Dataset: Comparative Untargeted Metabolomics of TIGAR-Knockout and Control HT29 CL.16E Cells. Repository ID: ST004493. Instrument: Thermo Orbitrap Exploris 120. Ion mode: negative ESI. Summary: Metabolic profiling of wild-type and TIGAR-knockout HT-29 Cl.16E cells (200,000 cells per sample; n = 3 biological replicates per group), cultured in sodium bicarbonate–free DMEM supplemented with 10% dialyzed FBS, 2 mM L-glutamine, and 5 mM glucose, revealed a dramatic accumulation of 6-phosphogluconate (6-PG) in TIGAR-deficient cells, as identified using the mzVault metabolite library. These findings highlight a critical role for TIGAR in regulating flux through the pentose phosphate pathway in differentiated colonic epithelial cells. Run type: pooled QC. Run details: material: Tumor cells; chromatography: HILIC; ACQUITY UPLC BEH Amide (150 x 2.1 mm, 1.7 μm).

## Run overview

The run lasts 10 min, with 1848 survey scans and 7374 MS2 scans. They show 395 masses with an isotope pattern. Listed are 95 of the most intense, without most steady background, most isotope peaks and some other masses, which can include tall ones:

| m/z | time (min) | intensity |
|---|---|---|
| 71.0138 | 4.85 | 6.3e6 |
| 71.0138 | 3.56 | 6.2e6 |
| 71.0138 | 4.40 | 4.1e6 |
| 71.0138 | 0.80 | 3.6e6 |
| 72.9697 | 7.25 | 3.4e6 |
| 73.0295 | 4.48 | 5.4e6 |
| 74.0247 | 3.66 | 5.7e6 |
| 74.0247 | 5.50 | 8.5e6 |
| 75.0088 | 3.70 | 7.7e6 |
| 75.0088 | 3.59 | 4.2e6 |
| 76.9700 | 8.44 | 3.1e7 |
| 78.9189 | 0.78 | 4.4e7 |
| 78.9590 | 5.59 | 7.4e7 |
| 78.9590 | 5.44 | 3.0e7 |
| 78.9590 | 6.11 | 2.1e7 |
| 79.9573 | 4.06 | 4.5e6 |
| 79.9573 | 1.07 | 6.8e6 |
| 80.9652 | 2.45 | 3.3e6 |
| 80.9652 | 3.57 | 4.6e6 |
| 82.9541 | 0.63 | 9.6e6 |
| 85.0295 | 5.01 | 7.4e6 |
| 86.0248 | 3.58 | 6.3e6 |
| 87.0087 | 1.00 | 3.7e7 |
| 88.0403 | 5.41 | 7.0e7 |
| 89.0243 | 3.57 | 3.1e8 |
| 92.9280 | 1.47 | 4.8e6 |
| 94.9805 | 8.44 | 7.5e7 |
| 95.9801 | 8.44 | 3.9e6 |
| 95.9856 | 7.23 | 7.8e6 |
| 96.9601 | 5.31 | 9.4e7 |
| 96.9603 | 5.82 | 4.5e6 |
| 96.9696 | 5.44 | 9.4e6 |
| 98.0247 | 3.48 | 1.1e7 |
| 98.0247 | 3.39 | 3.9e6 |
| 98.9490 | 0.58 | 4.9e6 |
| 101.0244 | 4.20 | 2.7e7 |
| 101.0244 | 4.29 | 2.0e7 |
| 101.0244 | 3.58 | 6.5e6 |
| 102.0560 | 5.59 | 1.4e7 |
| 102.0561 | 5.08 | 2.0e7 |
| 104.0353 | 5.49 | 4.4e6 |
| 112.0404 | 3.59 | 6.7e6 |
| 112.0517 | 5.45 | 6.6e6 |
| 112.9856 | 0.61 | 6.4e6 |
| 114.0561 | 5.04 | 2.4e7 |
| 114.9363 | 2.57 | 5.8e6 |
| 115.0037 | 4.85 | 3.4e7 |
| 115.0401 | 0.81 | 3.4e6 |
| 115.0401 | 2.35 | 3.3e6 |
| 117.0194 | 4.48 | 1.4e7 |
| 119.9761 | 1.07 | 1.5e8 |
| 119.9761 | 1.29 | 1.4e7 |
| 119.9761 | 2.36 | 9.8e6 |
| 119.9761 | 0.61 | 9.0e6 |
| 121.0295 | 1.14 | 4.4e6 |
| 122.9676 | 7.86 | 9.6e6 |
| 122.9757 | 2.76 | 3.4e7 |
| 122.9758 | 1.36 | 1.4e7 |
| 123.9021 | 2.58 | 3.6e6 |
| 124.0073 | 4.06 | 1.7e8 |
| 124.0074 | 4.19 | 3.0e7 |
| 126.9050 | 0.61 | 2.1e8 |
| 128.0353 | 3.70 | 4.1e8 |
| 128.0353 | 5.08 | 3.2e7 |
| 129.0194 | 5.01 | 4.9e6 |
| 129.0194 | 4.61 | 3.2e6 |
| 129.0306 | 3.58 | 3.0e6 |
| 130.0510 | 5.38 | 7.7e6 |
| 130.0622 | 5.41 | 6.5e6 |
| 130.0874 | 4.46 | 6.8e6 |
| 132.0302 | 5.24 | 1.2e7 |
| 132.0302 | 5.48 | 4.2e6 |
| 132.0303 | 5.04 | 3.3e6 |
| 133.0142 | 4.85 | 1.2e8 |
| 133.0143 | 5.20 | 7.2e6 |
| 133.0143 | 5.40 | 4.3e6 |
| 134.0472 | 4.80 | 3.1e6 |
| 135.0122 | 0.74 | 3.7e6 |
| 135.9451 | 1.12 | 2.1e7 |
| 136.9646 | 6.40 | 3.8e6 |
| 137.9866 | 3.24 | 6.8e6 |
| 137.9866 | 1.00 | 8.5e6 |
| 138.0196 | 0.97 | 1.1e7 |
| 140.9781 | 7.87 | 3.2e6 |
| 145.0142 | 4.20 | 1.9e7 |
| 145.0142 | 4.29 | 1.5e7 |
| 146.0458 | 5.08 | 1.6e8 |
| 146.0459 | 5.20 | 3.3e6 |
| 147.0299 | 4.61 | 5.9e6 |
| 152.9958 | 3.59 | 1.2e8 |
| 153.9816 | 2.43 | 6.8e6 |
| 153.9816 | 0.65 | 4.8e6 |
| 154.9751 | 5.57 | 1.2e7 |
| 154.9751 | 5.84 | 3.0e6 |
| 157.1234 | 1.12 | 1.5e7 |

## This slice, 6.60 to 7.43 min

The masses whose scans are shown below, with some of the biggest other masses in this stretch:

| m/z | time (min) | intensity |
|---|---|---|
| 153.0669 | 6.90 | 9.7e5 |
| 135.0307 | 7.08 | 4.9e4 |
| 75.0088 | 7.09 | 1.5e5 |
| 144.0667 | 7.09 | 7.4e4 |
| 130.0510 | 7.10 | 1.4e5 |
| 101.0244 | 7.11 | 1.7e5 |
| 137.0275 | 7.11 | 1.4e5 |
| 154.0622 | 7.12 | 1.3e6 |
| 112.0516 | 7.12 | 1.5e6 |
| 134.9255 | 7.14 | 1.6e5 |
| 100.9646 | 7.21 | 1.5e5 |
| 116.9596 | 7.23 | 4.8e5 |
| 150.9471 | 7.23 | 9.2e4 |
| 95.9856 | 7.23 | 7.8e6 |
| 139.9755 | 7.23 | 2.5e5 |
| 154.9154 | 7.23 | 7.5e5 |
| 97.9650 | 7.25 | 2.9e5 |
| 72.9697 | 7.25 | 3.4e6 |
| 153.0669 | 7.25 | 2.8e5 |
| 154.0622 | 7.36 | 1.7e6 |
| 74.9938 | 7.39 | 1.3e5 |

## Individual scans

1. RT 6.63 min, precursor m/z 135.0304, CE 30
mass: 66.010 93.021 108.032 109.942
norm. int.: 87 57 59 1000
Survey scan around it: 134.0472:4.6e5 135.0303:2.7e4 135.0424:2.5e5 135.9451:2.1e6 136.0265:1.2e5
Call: Ion formula C4H7O5-; adduct and structure open. Some main peaks are unassigned, so the spectrum may be mixed. The spectrum may be mixed.

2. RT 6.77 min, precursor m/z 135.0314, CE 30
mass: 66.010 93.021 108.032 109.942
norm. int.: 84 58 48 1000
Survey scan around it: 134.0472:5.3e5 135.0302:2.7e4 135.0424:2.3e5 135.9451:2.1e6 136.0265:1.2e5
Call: Tentative composition C5H3N4O-. Some main peaks are unassigned, so the spectrum may be mixed. The spectrum may be mixed.

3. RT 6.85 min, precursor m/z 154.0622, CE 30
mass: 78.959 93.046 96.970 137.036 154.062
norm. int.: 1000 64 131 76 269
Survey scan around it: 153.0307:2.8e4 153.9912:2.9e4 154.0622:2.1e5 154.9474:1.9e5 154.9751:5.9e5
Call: Ion formula C6H8N3O2-; adduct and structure open. Some main peaks are unassigned, so the spectrum may be mixed.

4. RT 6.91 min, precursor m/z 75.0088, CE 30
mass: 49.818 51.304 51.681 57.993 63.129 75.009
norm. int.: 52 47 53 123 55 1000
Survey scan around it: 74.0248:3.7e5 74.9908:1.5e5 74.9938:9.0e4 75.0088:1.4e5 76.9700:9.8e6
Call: Tentative composition C2H3O3-. A better scan would help confirm this. The spectrum may be mixed.

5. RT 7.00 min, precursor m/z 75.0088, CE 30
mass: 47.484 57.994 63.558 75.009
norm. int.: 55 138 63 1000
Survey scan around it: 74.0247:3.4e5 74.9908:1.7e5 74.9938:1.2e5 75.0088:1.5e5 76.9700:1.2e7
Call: Tentative composition C2H3O3-. A better scan would help confirm this. The spectrum may be mixed.

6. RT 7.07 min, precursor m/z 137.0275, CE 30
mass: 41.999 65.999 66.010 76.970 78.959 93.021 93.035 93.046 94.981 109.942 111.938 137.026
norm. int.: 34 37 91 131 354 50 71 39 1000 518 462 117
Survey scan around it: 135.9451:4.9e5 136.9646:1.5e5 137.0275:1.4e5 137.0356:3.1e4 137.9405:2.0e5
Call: Reads as inorganic or metal-containing ion. Confidence 0.80. The spectrum may be mixed.

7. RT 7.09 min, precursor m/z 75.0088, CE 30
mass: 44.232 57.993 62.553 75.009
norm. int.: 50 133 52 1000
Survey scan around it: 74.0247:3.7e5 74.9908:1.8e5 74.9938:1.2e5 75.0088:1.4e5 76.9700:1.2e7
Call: Tentative composition C2H3O3-. A better scan would help confirm this. The spectrum may be mixed.

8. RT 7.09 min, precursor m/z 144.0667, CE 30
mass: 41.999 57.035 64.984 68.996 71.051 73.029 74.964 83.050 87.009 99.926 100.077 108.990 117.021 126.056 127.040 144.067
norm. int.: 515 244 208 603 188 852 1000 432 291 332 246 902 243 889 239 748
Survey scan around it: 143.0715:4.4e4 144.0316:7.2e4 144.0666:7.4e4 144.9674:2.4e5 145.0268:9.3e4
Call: C6H10NO3-; most likely C6H11NO3 as [M-H]-. No structure assigned. Confidence 0.89. The spectrum may be mixed.
Possible structures for C6H11NO3 [M-H]- (probability): Allysine, NC(CCCC=O)C(=O)O, p=0.15; 3-amino-2-methyl-4-oxopentanoic acid, CC(=O)C(N)C(C)C(=O)O, p=0.08; 5-oxo-norleucine, CC(=O)CCC(N)C(=O)O, p=0.06; 5-amino-4-oxohexanoic acid, CC(N)C(=O)CCC(=O)O, p=0.03; none of these, p=0.68
Assigned peaks: 144.067 C6H10NO3- precursor; 127.040 C6H7O3- (loss of NH3); 126.056 C6H8NO2- (loss of H2O); 100.077 C5H10NO- (loss of CO2); 87.009 C3H3O3- (loss of C3H7N); 83.050 C5H7O- (loss of CH3NO2); 73.029 C3H5O2- (loss of C3H5NO); 71.051 C4H7O- (loss of C2H3NO2); 57.035 C3H5O- (loss of C3H5NO2); 41.999 CNO- (loss of C5H10O2)

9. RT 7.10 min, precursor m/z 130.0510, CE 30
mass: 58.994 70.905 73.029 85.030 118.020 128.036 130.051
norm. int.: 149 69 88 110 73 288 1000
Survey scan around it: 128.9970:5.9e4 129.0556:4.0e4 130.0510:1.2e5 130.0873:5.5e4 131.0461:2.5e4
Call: Ion formula C5H8NO3-; adduct and structure open.

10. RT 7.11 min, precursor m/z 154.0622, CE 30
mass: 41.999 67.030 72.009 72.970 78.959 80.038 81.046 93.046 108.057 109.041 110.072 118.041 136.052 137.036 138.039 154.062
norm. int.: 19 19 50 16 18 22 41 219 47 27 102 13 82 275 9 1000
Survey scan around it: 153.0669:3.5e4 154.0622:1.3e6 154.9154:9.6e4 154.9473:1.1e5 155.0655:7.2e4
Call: C6H9N3O2, seen as [M-H]-. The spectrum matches histidine, NC(Cc1c[nH]cn1)C(=O)O (MSI level 2). Compound class: Organic acids and derivatives / Carboxylic acids and derivatives.
Assigned peaks: 154.062 C6H8N3O2- precursor; 137.036 C6H5N2O2- (loss of NH3); 136.052 C6H6N3O- (loss of H2O); 110.072 C5H8N3- (loss of CO2); 109.041 C5H5N2O- (loss of CH3NO); 108.057 C5H6N3- (loss of CH2O2); 93.046 C5H5N2- (loss of CH3NO2); 81.046 C4H5N2- (loss of C2H3NO2); 72.009 C2H2NO2- (loss of C4H6N2); 67.030 C3H3N2- (loss of C3H5NO2); 41.999 CNO- (loss of C5H8N2O)

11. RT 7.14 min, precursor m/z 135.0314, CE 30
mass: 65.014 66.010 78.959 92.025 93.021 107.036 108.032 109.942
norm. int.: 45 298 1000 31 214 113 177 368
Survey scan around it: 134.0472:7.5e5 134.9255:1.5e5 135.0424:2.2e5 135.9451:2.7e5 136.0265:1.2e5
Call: Tentative composition C5H3N4O-. This spectrum alone may not be enough to confirm it. The spectrum may be mixed.

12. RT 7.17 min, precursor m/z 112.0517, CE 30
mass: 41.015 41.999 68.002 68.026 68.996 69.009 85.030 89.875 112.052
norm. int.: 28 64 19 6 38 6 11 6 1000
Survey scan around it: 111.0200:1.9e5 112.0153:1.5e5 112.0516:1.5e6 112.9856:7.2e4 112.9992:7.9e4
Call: C4H6N3O-; most likely C4H7N3O as [M-H]-. No structure assigned. Confidence 0.99.
Possible structures for C4H7N3O [M-H]- (probability): Creatinine, CN1CC(=O)NC1=N, p=0.10; none of these, p=0.90
Assigned peaks: 112.052 C4H6N3O- precursor; 69.009 C2HN2O- (loss of C2H5N); 68.002 C2N2O-•; 41.999 CNO- (loss of C3H6N2)

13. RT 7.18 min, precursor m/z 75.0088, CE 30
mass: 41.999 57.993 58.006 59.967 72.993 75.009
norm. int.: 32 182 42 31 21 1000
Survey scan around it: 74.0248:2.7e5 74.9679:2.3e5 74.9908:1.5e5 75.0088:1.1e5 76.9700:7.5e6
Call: Ion formula C2H3O3-; adduct and structure open. The spectrum may be mixed.

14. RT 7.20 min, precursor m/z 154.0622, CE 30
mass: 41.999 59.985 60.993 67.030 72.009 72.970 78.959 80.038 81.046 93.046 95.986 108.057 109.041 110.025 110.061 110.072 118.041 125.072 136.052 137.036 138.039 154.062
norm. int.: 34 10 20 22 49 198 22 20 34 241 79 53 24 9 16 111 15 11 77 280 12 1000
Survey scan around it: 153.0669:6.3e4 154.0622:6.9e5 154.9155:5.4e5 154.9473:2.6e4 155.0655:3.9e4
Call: Ion formula C6H8N3O2-; adduct and structure open. Confidence 1.00. Class: Carboxylic acids and derivatives.
Assigned peaks: 154.062 C6H8N3O2- precursor; 137.036 C6H5N2O2- (loss of NH3); 136.052 C6H6N3O- (loss of H2O); 118.041 C6H4N3- (loss of 2 H2O); 110.072 C5H8N3- (loss of CO2); 109.041 C5H5N2O- (loss of CH3NO); 108.057 C5H6N3- (loss of CH2O2); 93.046 C5H5N2- (loss of CH3NO2); 81.046 C4H5N2- (loss of C2H3NO2); 72.009 C2H2NO2- (loss of C4H6N2); 67.030 C3H3N2- (loss of C3H5NO2); 41.999 CNO- (loss of C5H8N2O)

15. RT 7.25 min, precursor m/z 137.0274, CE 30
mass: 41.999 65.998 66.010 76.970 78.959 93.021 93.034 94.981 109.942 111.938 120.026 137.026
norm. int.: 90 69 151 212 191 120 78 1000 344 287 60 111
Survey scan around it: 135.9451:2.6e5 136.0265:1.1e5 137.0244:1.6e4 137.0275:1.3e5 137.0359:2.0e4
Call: Reads as inorganic or metal-containing ion. Confidence 0.80.

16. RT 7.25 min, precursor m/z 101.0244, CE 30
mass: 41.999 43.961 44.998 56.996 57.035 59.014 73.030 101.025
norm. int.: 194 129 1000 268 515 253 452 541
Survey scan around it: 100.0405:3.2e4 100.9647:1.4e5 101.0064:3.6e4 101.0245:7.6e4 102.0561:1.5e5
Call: Ion formula C4H5O3-; adduct and structure open. Confidence 1.00.
Assigned peaks: 101.025 C4H5O3- precursor; 73.030 C3H5O2- (loss of CO); 59.014 C2H3O2- (loss of C2H2O); 57.035 C3H5O- (loss of CO2); 44.998 CHO2- (loss of C3H4O)

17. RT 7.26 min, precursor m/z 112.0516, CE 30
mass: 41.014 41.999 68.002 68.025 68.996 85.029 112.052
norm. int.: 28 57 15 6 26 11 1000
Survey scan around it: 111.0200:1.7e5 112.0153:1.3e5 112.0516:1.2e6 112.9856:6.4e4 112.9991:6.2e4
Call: C4H6N3O-; most likely C4H7N3O as [M-H]-. No structure assigned. Confidence 1.00.
Possible structures for C4H7N3O [M-H]- (probability): Creatinine, CN1CC(=O)NC1=N, p=0.10; none of these, p=0.90
Assigned peaks: 112.052 C4H6N3O- precursor; 68.002 C2N2O-•; 41.999 CNO- (loss of C3H6N2)

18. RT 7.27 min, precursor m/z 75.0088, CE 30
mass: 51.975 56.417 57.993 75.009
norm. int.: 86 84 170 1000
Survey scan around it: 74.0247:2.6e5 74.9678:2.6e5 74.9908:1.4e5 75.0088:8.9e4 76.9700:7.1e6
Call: Tentative composition C2H3O3-. A better scan would help confirm this. The spectrum may be mixed.

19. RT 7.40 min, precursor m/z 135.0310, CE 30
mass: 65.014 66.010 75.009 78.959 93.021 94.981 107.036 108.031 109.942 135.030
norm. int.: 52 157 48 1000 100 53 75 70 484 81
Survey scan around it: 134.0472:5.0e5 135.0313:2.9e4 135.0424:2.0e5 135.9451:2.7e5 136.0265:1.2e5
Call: By mass alone: 107.036 C4H3N4-. No formula scored well. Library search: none. The spectrum may be mixed.

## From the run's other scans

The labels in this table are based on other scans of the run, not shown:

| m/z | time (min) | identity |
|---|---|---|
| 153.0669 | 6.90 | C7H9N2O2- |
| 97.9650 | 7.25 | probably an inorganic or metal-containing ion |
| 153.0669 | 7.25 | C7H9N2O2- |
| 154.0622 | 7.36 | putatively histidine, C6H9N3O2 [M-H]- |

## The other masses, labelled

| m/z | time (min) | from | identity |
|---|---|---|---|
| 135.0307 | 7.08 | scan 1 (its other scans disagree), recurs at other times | probably C4H7O5- (the spectrum may be mixed) (perhaps background, or a peak's tail) |
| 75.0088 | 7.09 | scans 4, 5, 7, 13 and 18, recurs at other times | tentatively C2H3O3- (the spectrum may be mixed) (perhaps background, or a peak's tail) |
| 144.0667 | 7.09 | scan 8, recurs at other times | probably C6H11NO3 [M-H]- (the spectrum may be mixed) (perhaps background, or a peak's tail) |
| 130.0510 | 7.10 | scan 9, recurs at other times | probably C5H8NO3- (perhaps background, or a peak's tail) |
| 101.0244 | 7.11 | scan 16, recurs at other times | C4H5O3- (perhaps background, or a peak's tail) |
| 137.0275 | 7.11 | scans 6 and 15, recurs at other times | probably an inorganic or metal-containing ion (perhaps background, or a peak's tail) |
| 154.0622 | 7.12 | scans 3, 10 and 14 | putatively histidine, C6H9N3O2 [M-H]- |
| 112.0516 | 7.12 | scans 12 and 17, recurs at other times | probably C4H7N3O [M-H]- (perhaps background, or a peak's tail) |
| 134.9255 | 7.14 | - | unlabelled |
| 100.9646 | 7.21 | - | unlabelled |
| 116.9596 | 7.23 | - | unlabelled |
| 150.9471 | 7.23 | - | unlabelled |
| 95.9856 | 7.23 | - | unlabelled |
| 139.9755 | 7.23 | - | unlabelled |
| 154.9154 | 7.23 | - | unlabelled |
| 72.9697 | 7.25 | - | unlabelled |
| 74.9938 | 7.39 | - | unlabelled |